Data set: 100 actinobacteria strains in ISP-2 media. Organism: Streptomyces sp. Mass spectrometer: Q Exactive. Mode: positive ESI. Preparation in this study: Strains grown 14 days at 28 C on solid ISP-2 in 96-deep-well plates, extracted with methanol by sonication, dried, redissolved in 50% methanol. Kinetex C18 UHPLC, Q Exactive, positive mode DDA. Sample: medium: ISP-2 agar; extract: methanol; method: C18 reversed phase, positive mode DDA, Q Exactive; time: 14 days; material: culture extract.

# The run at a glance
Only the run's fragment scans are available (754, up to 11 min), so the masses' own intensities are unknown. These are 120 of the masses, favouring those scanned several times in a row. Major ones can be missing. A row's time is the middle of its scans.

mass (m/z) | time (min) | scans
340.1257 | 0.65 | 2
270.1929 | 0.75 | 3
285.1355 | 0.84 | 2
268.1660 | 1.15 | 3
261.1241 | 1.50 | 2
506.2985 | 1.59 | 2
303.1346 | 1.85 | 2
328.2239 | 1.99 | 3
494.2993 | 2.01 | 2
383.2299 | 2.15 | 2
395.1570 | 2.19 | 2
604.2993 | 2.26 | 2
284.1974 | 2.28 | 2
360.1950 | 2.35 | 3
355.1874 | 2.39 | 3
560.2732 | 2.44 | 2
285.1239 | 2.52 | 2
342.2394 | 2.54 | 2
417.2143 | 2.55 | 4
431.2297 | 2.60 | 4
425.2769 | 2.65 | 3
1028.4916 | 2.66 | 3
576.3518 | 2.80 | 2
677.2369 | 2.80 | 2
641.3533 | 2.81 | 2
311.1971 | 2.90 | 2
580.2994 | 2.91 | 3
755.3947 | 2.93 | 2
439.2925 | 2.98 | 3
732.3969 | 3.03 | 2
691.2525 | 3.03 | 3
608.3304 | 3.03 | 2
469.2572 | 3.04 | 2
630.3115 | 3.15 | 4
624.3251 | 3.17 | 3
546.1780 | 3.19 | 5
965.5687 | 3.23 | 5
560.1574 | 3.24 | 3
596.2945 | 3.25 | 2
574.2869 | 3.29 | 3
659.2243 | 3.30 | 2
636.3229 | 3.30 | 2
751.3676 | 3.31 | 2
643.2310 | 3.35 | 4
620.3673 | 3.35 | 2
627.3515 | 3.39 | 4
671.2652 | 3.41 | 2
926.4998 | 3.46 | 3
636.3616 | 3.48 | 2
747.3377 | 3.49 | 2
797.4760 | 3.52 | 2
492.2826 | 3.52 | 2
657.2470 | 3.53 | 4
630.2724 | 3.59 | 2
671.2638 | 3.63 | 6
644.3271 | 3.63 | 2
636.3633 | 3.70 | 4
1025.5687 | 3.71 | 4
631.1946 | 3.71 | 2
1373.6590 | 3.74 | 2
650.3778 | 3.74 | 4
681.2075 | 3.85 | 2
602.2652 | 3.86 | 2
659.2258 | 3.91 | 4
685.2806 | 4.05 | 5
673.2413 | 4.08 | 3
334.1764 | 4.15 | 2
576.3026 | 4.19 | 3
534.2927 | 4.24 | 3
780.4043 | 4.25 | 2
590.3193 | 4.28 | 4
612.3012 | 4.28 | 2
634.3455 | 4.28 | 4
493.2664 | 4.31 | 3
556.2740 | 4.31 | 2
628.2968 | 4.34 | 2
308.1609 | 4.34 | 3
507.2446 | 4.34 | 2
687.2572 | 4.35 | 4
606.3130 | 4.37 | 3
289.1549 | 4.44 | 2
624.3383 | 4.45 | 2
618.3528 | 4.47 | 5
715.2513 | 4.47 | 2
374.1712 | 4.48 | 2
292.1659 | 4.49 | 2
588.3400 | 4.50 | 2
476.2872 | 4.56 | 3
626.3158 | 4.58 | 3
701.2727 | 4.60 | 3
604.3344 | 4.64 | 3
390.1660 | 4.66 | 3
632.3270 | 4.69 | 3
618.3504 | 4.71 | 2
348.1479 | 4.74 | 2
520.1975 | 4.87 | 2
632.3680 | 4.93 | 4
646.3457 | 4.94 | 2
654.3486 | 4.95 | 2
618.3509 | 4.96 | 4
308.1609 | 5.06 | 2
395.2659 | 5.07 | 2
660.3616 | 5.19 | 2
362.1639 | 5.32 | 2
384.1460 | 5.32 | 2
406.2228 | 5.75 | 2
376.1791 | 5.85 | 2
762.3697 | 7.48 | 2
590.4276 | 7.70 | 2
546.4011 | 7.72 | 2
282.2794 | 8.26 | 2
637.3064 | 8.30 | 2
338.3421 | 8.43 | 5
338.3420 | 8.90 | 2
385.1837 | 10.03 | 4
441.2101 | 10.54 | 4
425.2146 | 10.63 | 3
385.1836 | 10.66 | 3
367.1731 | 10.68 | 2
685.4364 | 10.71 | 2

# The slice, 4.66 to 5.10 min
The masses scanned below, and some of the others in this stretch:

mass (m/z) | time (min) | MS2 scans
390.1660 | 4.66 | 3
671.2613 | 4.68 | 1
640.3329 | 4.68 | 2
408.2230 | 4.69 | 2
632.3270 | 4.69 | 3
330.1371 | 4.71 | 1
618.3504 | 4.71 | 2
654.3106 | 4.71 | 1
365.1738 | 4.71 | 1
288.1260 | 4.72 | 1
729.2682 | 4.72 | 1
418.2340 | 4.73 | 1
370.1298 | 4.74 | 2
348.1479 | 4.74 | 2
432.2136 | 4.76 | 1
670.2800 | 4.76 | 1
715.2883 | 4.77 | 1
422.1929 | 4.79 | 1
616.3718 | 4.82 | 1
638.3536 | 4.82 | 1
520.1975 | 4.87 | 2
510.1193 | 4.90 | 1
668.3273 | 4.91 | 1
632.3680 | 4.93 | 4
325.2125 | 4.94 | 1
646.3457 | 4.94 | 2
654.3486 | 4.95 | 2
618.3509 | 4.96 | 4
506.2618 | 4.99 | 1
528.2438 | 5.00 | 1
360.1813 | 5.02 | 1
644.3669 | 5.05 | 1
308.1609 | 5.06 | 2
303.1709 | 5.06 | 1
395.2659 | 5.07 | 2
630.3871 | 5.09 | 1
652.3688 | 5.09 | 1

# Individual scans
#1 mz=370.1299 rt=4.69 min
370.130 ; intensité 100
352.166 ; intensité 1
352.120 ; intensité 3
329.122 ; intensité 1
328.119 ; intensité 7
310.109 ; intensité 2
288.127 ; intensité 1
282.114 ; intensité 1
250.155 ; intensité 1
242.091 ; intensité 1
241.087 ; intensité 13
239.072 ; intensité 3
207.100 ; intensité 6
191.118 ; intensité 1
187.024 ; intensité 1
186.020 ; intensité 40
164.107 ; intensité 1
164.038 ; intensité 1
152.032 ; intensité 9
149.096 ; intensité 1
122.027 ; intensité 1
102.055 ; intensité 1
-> C15H25NNaO6S+; most likely C15H25NO6S as [M+Na]+. No structure assigned. Confidence 0.98. Likely class: Carboxylic acids and derivatives.
Assigned peaks: 152.032 C5H7NNaO3+; 186.020 C5H9NNaO3S+; 207.100 C10H16NaO3+; 239.072 C10H16NaO3S+; 241.087 C10H18NaO3S+; 310.109 C13H21NNaO4S+ (loss of C2H4O2); 328.119 C13H23NNaO5S+ (loss of C2H2O); 352.120 C15H23NNaO5S+ (loss of H2O); 370.130 C15H25NNaO6S+ precursor

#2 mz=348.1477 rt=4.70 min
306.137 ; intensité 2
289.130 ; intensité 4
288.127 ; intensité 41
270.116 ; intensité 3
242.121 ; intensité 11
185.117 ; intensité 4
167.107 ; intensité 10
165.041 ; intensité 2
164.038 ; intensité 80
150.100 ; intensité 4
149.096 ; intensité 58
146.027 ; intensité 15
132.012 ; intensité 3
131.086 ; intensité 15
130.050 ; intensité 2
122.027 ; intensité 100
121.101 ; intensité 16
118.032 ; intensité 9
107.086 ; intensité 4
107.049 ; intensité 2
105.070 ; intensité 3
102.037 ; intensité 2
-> Elutes with scan 1, and together they fit one molecule, C15H25NO6S, as [M+Na]+ there and [M+H]+ here. So this ion is probably C15H26NO6S+.
Assigned peaks: 107.086 C8H11+; 118.032 C4H8NOS+; 121.101 C9H13+; 122.027 C3H8NO2S+; 131.086 C10H11+; 146.027 C5H8NO2S+; 149.096 C10H13O+; 164.038 C5H10NO3S+; 167.107 C10H15O2+; 185.117 C10H17O3+; 242.121 C12H20NO2S+; 288.127 C13H22NO4S+ (loss of C2H4O2)

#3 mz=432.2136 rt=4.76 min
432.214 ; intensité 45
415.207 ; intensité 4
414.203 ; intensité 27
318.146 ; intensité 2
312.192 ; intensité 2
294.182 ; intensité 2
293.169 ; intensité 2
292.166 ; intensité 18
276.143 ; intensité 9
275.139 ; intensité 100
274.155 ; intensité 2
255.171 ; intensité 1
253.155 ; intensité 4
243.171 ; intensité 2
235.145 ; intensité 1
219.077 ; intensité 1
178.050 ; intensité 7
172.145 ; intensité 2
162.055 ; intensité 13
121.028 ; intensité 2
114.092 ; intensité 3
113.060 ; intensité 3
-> C22H30N3O6+; most likely C22H29N3O6 as [M+H]+. No structure assigned. Confidence 0.87.
Assigned peaks: 162.055 C9H8NO2+; 178.050 C9H8NO3+; 275.139 C15H19N2O3+; 292.166 C15H22N3O3+; 414.203 C22H28N3O5+ (loss of H2O); 432.214 C22H30N3O6+ precursor

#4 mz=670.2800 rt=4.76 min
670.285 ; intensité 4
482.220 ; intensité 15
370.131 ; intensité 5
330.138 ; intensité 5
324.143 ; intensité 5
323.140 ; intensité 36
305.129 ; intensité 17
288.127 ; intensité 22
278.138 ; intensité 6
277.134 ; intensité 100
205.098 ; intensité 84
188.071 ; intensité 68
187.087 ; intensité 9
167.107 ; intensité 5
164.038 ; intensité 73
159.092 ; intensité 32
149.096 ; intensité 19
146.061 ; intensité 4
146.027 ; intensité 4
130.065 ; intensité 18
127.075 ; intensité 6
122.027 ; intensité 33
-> By mass alone: 159.092 C10H11N2+, 149.096 C10H13O+, 130.065 C9H8N+, 127.075 C7H11O2+. Commonly read as 159.092 (tryptophan immonium), 130.065 (indole methylene), though other structures fit.

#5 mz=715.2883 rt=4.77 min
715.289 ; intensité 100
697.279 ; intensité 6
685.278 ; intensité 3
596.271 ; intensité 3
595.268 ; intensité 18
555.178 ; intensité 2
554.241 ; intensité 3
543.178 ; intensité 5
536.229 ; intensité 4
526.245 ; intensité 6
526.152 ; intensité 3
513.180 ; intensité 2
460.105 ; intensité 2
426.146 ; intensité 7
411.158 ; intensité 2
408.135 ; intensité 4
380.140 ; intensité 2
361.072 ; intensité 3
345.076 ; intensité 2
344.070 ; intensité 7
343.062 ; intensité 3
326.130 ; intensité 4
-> Candidate ion formulas, none certain: C39H43N2O11+ 0.14. Mass differences fit H2O to 697.279, CH2O to 685.278.

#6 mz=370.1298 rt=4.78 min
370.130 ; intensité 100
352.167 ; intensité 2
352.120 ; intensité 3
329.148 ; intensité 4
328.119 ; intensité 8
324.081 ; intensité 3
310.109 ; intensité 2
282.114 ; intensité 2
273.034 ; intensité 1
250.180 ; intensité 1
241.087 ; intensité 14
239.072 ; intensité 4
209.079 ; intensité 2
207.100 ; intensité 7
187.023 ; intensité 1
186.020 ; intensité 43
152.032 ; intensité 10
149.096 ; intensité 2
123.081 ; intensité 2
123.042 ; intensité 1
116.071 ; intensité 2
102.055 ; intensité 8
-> C15H25NNaO6S+; most likely C15H25NO6S as [M+Na]+. No structure assigned. Confidence 0.94. Likely class: Carboxylic acids and derivatives.
Assigned peaks: 102.055 C4H8NO2+; 116.071 C5H10NO2+; 123.081 C8H11O+; 149.096 C10H13O+; 152.032 C5H7NNaO3+; 186.020 C5H9NNaO3S+; 207.100 C10H16NaO3+; 209.079 C9H14NaO4+; 239.072 C10H16NaO3S+; 241.087 C10H18NaO3S+; 310.109 C13H21NNaO4S+ (loss of C2H4O2); 328.119 C13H23NNaO5S+ (loss of C2H2O); 352.120 C15H23NNaO5S+ (loss of H2O); 370.130 C15H25NNaO6S+ precursor

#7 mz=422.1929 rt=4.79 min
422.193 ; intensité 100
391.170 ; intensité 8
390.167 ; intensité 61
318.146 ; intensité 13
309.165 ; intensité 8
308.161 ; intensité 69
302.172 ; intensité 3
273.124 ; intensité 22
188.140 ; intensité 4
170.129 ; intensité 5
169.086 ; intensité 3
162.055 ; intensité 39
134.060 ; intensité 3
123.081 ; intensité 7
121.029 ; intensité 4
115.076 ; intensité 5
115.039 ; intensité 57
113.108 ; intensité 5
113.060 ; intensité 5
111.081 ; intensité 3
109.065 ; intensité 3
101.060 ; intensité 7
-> C20H28N3O7+; most likely C20H27N3O7 as [M+H]+. No structure assigned. Confidence 0.84. Likely class: Carboxylic acids and derivatives.
Assigned peaks: 101.060 C5H9O2+; 109.065 C7H9O+; 111.081 C7H11O+; 113.060 C6H9O2+; 113.108 C6H13N2+; 115.039 C5H7O3+; 115.076 C6H11O2+; 121.029 C7H5O2+; 123.081 C8H11O+; 134.060 C8H8NO+; 162.055 C9H8NO2+; 169.086 C9H13O3+; 170.129 C8H16N3O+; 188.140 C8H18N3O2+; 273.124 C15H17N2O3+; 302.172 C13H24N3O5+; 308.161 C15H22N3O4+; 318.146 C16H20N3O4+; 390.167 C19H24N3O6+ (loss of CH4O); 422.193 C20H28N3O7+ precursor

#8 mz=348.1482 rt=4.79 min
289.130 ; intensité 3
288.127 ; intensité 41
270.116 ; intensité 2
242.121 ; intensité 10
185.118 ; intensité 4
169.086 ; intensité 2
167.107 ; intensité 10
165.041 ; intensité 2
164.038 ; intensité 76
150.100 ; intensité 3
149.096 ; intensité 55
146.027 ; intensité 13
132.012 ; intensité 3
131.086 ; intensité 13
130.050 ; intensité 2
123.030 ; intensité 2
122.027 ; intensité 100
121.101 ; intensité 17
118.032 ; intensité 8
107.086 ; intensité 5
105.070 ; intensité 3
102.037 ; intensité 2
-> Elutes with scan 1, and together they fit one molecule, C15H25NO6S, as [M+Na]+ there and [M+H]+ here. The ion is then C15H26NO6S+.
Assigned peaks: 107.086 C8H11+; 118.032 C4H8NOS+; 121.101 C9H13+; 122.027 C3H8NO2S+; 131.086 C10H11+; 146.027 C5H8NO2S+; 149.096 C10H13O+; 164.038 C5H10NO3S+; 167.107 C10H15O2+; 185.118 C10H17O3+; 242.121 C12H20NO2S+; 288.127 C13H22NO4S+ (loss of C2H4O2)

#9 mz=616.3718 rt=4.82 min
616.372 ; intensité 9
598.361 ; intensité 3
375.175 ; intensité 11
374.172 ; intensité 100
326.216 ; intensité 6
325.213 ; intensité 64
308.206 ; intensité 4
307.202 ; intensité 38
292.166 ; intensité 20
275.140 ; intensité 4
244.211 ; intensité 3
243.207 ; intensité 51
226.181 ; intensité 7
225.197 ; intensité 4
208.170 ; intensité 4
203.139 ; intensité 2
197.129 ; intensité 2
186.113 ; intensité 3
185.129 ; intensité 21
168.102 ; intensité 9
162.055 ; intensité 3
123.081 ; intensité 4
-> Unassigned.

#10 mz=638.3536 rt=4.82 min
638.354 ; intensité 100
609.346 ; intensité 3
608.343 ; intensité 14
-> Tentative composition C32H49N5NaO7+. This ion alone may not settle the call. Confidence 0.89.
Assigned peaks: 608.343 C31H47N5NaO6+ (loss of CH2O); 638.354 C32H49N5NaO7+ precursor

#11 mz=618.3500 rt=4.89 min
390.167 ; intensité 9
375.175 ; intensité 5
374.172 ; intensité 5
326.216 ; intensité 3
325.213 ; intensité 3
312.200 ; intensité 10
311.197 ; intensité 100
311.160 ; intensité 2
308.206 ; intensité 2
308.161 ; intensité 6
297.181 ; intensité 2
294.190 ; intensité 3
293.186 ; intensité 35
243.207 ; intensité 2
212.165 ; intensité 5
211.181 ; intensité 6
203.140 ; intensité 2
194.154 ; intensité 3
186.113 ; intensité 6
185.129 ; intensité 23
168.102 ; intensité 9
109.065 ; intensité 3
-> Tentative composition C31H48N5O8+. Confidence 0.51.
Assigned peaks: 168.102 C9H14NO2+; 185.129 C9H17N2O2+; 186.113 C9H16NO3+; 211.181 C12H23N2O+; 212.165 C12H22NO2+; 293.186 C16H25N2O3+; 308.161 C15H22N3O4+; 311.197 C16H27N2O4+; 374.172 C19H24N3O5+; 375.175 C16H27N2O8+; 390.167 C19H24N3O6+

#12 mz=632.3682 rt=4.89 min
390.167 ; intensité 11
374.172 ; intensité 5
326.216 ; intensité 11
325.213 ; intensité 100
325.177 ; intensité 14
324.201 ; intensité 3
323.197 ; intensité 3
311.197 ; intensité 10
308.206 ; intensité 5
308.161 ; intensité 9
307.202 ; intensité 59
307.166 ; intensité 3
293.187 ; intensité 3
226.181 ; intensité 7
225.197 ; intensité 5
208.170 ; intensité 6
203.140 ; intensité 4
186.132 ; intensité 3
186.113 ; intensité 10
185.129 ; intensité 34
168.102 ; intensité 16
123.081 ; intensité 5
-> Tentative composition C32H50N5O8+. This scan alone may not settle the call. Confidence 0.64.
Possible structures for C32H49N5O8 [M+H]+ (probability): Phototemtide B, CCCC1CC(=O)NCC(=O)NC(C(C)C)C(=O)NC(Cc2ccccc2)C(=O)NC(C(C)O)C(=O)NC(C(C)CC)C(=O)O1 8%; CC(C)CC(NC(=O)C(NO)C(C)C)C(=O)NC(Cc1ccccc1)C(=O)C(=O)C=CC(CCC(N)=O)NC(=O)OC(C)(C)C 3%; none of these 89%
Assigned peaks: 123.081 C8H11O+; 168.102 C9H14NO2+; 185.129 C9H17N2O2+; 186.113 C9H16NO3+; 203.140 C9H19N2O3+; 208.170 C13H22NO+; 225.197 C13H25N2O+; 226.181 C13H24NO2+; 307.202 C17H27N2O3+; 308.161 C15H22N3O4+; 311.197 C16H27N2O4+; 325.177 C16H25N2O5+; 325.213 C17H29N2O4+; 374.172 C19H24N3O5+; 390.167 C19H24N3O6+

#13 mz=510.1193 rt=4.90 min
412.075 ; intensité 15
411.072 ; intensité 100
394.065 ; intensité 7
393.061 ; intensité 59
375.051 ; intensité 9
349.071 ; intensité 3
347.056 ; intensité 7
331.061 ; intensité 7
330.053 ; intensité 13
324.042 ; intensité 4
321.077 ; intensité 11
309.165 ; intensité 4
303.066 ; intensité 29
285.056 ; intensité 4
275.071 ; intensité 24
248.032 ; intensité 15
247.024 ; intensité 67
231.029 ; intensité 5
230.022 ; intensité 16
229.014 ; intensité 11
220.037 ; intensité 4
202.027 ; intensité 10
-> Candidate ion formulas, none certain: C29H20NO8+ 0.33.

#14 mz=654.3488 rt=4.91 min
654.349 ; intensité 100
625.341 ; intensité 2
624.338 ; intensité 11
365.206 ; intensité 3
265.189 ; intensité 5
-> Tentative composition C32H49N5NaO8+. Confidence 0.57.
Assigned peaks: 265.189 C13H26N2NaO2+; 624.338 C31H47N5NaO7+ (loss of CH2O); 654.349 C32H49N5NaO8+ precursor

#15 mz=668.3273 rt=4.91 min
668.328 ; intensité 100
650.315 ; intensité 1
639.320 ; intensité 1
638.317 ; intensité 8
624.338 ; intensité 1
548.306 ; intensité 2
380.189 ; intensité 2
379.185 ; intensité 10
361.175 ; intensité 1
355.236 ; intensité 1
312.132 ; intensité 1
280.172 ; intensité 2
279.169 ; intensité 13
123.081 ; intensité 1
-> Mass differences fit CH2O to 638.317. By mass alone: 123.081 C8H11O+.

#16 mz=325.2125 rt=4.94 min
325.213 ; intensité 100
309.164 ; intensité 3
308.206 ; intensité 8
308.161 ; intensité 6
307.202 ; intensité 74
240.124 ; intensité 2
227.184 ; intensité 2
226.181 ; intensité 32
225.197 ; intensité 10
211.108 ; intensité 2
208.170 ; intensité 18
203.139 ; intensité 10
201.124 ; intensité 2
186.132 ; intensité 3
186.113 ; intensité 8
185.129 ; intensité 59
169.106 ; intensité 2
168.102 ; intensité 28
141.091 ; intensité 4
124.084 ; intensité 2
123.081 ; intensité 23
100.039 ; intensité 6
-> Ion formula C17H29N2O4+; adduct and structure open. Confidence 0.97.
Assigned peaks: 100.039 C4H6NO2+; 123.081 C8H11O+; 141.091 C8H13O2+; 168.102 C9H14NO2+; 185.129 C9H17N2O2+; 186.113 C9H16NO3+; 203.139 C9H19N2O3+; 208.170 C13H22NO+; 225.197 C13H25N2O+; 226.181 C13H24NO2+ (loss of C4H5NO2); 307.202 C17H27N2O3+ (loss of H2O); 325.213 C17H29N2O4+ precursor

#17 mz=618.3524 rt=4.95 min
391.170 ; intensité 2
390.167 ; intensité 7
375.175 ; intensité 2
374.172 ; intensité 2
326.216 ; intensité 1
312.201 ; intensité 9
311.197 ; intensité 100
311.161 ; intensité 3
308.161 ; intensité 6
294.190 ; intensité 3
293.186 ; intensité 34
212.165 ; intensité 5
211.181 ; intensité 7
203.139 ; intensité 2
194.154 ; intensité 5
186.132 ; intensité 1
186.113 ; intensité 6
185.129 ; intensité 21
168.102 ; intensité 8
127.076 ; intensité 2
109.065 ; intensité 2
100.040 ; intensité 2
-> Tentative composition C31H48N5O8+. Confidence 0.51.
Assigned peaks: 168.102 C9H14NO2+; 185.129 C9H17N2O2+; 186.113 C9H16NO3+; 194.154 C12H20NO+; 211.181 C12H23N2O+; 212.165 C12H22NO2+; 293.186 C16H25N2O3+; 308.161 C15H22N3O4+; 311.197 C16H27N2O4+; 390.167 C19H24N3O6+

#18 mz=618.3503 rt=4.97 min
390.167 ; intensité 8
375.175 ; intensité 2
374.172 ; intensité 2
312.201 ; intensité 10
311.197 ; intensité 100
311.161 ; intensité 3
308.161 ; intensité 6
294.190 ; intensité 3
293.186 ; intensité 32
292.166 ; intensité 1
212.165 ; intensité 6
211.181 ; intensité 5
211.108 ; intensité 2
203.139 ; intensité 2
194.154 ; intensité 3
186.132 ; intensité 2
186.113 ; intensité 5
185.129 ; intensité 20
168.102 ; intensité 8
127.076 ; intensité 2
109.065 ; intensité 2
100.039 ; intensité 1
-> Tentative composition C31H48N5O8+. Confidence 0.51.
Assigned peaks: 168.102 C9H14NO2+; 185.129 C9H17N2O2+; 186.113 C9H16NO3+; 211.181 C12H23N2O+; 212.165 C12H22NO2+; 293.186 C16H25N2O3+; 308.161 C15H22N3O4+; 311.197 C16H27N2O4+; 390.167 C19H24N3O6+

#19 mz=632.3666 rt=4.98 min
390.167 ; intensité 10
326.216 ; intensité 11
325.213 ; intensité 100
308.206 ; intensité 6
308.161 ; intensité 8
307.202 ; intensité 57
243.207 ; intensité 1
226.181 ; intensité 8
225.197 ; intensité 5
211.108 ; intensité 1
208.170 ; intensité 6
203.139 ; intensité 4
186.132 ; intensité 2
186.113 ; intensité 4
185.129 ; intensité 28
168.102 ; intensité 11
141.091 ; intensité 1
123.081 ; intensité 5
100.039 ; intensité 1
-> Tentative composition C32H50N5O8+. This scan alone may not settle the call. Confidence 0.69.
Possible structures for C32H49N5O8 [M+H]+ (probability): Phototemtide B, CCCC1CC(=O)NCC(=O)NC(C(C)C)C(=O)NC(Cc2ccccc2)C(=O)NC(C(C)O)C(=O)NC(C(C)CC)C(=O)O1 9%; CC(C)CC(NC(=O)C(NO)C(C)C)C(=O)NC(Cc1ccccc1)C(=O)C(=O)C=CC(CCC(N)=O)NC(=O)OC(C)(C)C 4%; none of these 87%
Assigned peaks: 123.081 C8H11O+; 168.102 C9H14NO2+; 185.129 C9H17N2O2+; 208.170 C13H22NO+; 225.197 C13H25N2O+; 226.181 C13H24NO2+; 307.202 C17H27N2O3+; 308.161 C15H22N3O4+; 325.213 C17H29N2O4+; 390.167 C19H24N3O6+

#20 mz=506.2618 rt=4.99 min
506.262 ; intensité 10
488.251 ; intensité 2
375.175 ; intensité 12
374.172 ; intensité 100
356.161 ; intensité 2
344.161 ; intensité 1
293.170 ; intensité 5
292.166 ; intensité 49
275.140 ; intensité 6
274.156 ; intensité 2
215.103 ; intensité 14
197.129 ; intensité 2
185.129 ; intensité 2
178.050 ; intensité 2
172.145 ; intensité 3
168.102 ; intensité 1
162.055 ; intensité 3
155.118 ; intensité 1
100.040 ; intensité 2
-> Not annotated.

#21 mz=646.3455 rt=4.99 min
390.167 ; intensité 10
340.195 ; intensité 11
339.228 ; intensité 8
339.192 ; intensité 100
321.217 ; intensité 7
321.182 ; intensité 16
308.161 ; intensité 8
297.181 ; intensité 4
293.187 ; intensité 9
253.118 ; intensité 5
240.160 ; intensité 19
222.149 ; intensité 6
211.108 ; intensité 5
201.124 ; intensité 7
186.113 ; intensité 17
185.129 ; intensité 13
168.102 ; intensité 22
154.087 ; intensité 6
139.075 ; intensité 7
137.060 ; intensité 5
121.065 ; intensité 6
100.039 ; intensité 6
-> By mass alone: 154.087 C8H12NO2+, 121.065 C8H9O+, 100.039 C4H6NO2+.

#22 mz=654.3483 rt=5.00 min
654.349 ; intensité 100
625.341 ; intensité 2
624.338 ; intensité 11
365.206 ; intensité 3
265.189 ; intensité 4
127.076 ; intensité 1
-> Tentative composition C32H49N5NaO8+. Confidence 0.57.
Assigned peaks: 127.076 C7H11O2+; 265.189 C13H26N2NaO2+; 624.338 C31H47N5NaO7+ (loss of CH2O); 654.349 C32H49N5NaO8+ precursor

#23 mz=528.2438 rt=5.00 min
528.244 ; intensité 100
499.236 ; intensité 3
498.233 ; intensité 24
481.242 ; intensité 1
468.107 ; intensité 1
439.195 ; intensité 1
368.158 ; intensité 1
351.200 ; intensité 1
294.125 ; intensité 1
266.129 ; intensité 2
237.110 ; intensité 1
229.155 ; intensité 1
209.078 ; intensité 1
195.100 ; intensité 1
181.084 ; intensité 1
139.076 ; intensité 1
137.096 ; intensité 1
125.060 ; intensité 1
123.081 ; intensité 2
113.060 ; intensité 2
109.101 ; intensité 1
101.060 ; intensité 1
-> Tentative composition C24H35N5NaO7+. Confidence 0.59.
Assigned peaks: 101.060 C5H9O2+; 113.060 C6H9O2+; 123.081 C8H11O+; 266.129 C16H16N3O+; 294.125 C17H16N3O2+; 498.233 C23H33N5NaO6+ (loss of CH2O); 528.244 C24H35N5NaO7+ precursor

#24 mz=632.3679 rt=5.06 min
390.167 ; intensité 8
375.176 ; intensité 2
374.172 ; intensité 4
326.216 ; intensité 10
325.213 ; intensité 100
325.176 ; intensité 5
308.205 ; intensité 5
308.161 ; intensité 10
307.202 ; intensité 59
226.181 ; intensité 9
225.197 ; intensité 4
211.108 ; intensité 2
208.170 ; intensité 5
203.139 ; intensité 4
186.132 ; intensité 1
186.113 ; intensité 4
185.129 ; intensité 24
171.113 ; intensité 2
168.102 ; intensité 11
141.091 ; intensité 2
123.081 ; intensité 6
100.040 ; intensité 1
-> Tentative composition C32H50N5O8+. This scan alone may not settle the call. Confidence 0.64.
Possible structures for C32H49N5O8 [M+H]+ (probability): Phototemtide B, CCCC1CC(=O)NCC(=O)NC(C(C)C)C(=O)NC(Cc2ccccc2)C(=O)NC(C(C)O)C(=O)NC(C(C)CC)C(=O)O1 8%; CC(C)CC(NC(=O)C(NO)C(C)C)C(=O)NC(Cc1ccccc1)C(=O)C(=O)C=CC(CCC(N)=O)NC(=O)OC(C)(C)C 3%; none of these 89%
Assigned peaks: 123.081 C8H11O+; 168.102 C9H14NO2+; 185.129 C9H17N2O2+; 186.113 C9H16NO3+; 208.170 C13H22NO+; 225.197 C13H25N2O+; 226.181 C13H24NO2+; 307.202 C17H27N2O3+; 308.161 C15H22N3O4+; 325.176 C16H25N2O5+; 325.213 C17H29N2O4+; 390.167 C19H24N3O6+

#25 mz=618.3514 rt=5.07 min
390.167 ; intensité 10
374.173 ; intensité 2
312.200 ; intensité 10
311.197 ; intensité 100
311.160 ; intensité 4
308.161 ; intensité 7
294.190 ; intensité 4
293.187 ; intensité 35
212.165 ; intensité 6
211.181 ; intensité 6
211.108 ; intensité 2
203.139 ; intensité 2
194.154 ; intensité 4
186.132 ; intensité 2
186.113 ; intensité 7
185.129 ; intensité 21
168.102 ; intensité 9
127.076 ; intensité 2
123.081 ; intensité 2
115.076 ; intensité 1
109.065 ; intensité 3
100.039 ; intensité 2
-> Tentative composition C31H48N5O8+. Confidence 0.51.
Assigned peaks: 168.102 C9H14NO2+; 185.129 C9H17N2O2+; 186.113 C9H16NO3+; 211.181 C12H23N2O+; 212.165 C12H22NO2+; 293.187 C16H25N2O3+; 308.161 C15H22N3O4+; 311.160 C15H23N2O5+; 311.197 C16H27N2O4+; 390.167 C19H24N3O6+

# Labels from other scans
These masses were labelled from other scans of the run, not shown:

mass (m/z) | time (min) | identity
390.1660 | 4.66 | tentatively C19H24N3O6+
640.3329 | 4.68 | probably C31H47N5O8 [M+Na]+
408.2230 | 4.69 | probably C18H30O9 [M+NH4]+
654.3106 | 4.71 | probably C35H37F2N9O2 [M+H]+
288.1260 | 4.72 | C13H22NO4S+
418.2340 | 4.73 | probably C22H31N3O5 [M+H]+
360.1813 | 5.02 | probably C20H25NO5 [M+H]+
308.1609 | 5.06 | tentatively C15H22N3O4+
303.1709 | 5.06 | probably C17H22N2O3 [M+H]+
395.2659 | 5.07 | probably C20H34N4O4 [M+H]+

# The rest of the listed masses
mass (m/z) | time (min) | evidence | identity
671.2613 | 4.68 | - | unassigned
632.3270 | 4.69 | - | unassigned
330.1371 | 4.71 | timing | probably [M+H-H2O]+ of the molecule that gives 348.1479 (C15H25NO6S)
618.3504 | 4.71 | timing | probably [M+H]+ of the molecule that gives 640.3329 (C31H47N5O8)
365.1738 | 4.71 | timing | probably [M+NH4]+ of the molecule that gives 348.1479 (C15H25NO6S)
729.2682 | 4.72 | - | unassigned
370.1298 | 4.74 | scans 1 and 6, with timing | probably [M+Na]+ of the molecule that gives 348.1479 (C15H25NO6S)
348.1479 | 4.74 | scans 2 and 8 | probably C15H25NO6S [M+H]+
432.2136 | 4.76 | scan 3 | probably C22H29N3O6 [M+H]+
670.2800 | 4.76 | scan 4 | unassigned
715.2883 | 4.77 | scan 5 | unassigned
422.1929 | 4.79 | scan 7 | probably C20H27N3O7 [M+H]+
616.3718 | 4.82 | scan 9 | unassigned
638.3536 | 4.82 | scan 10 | tentatively C32H49N5NaO7+
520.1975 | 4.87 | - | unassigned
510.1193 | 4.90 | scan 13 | unassigned
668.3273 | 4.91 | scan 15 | unassigned
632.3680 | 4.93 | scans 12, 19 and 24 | tentatively C32H50N5O8+
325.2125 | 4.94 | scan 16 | C17H29N2O4+
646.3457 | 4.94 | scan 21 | unassigned
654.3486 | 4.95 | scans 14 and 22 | tentatively C32H49N5NaO8+
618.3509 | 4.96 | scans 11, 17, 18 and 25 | tentatively C31H48N5O8+
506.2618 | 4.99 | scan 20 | unassigned
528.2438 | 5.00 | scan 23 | tentatively C24H35N5NaO7+
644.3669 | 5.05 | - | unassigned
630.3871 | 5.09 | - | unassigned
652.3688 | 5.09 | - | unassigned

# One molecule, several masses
- At 4.68 min, 2 masses probably come from one molecule, C31H47N5O8: 640.3329 [M+Na]+ and 618.3504 [M+H]+.
- At 4.74 min, 4 masses probably come from one molecule, C15H25NO6S: 348.1479 [M+H]+, 370.1298 [M+Na]+, 365.1738 [M+NH4]+ and 330.1371 [M+H-H2O]+.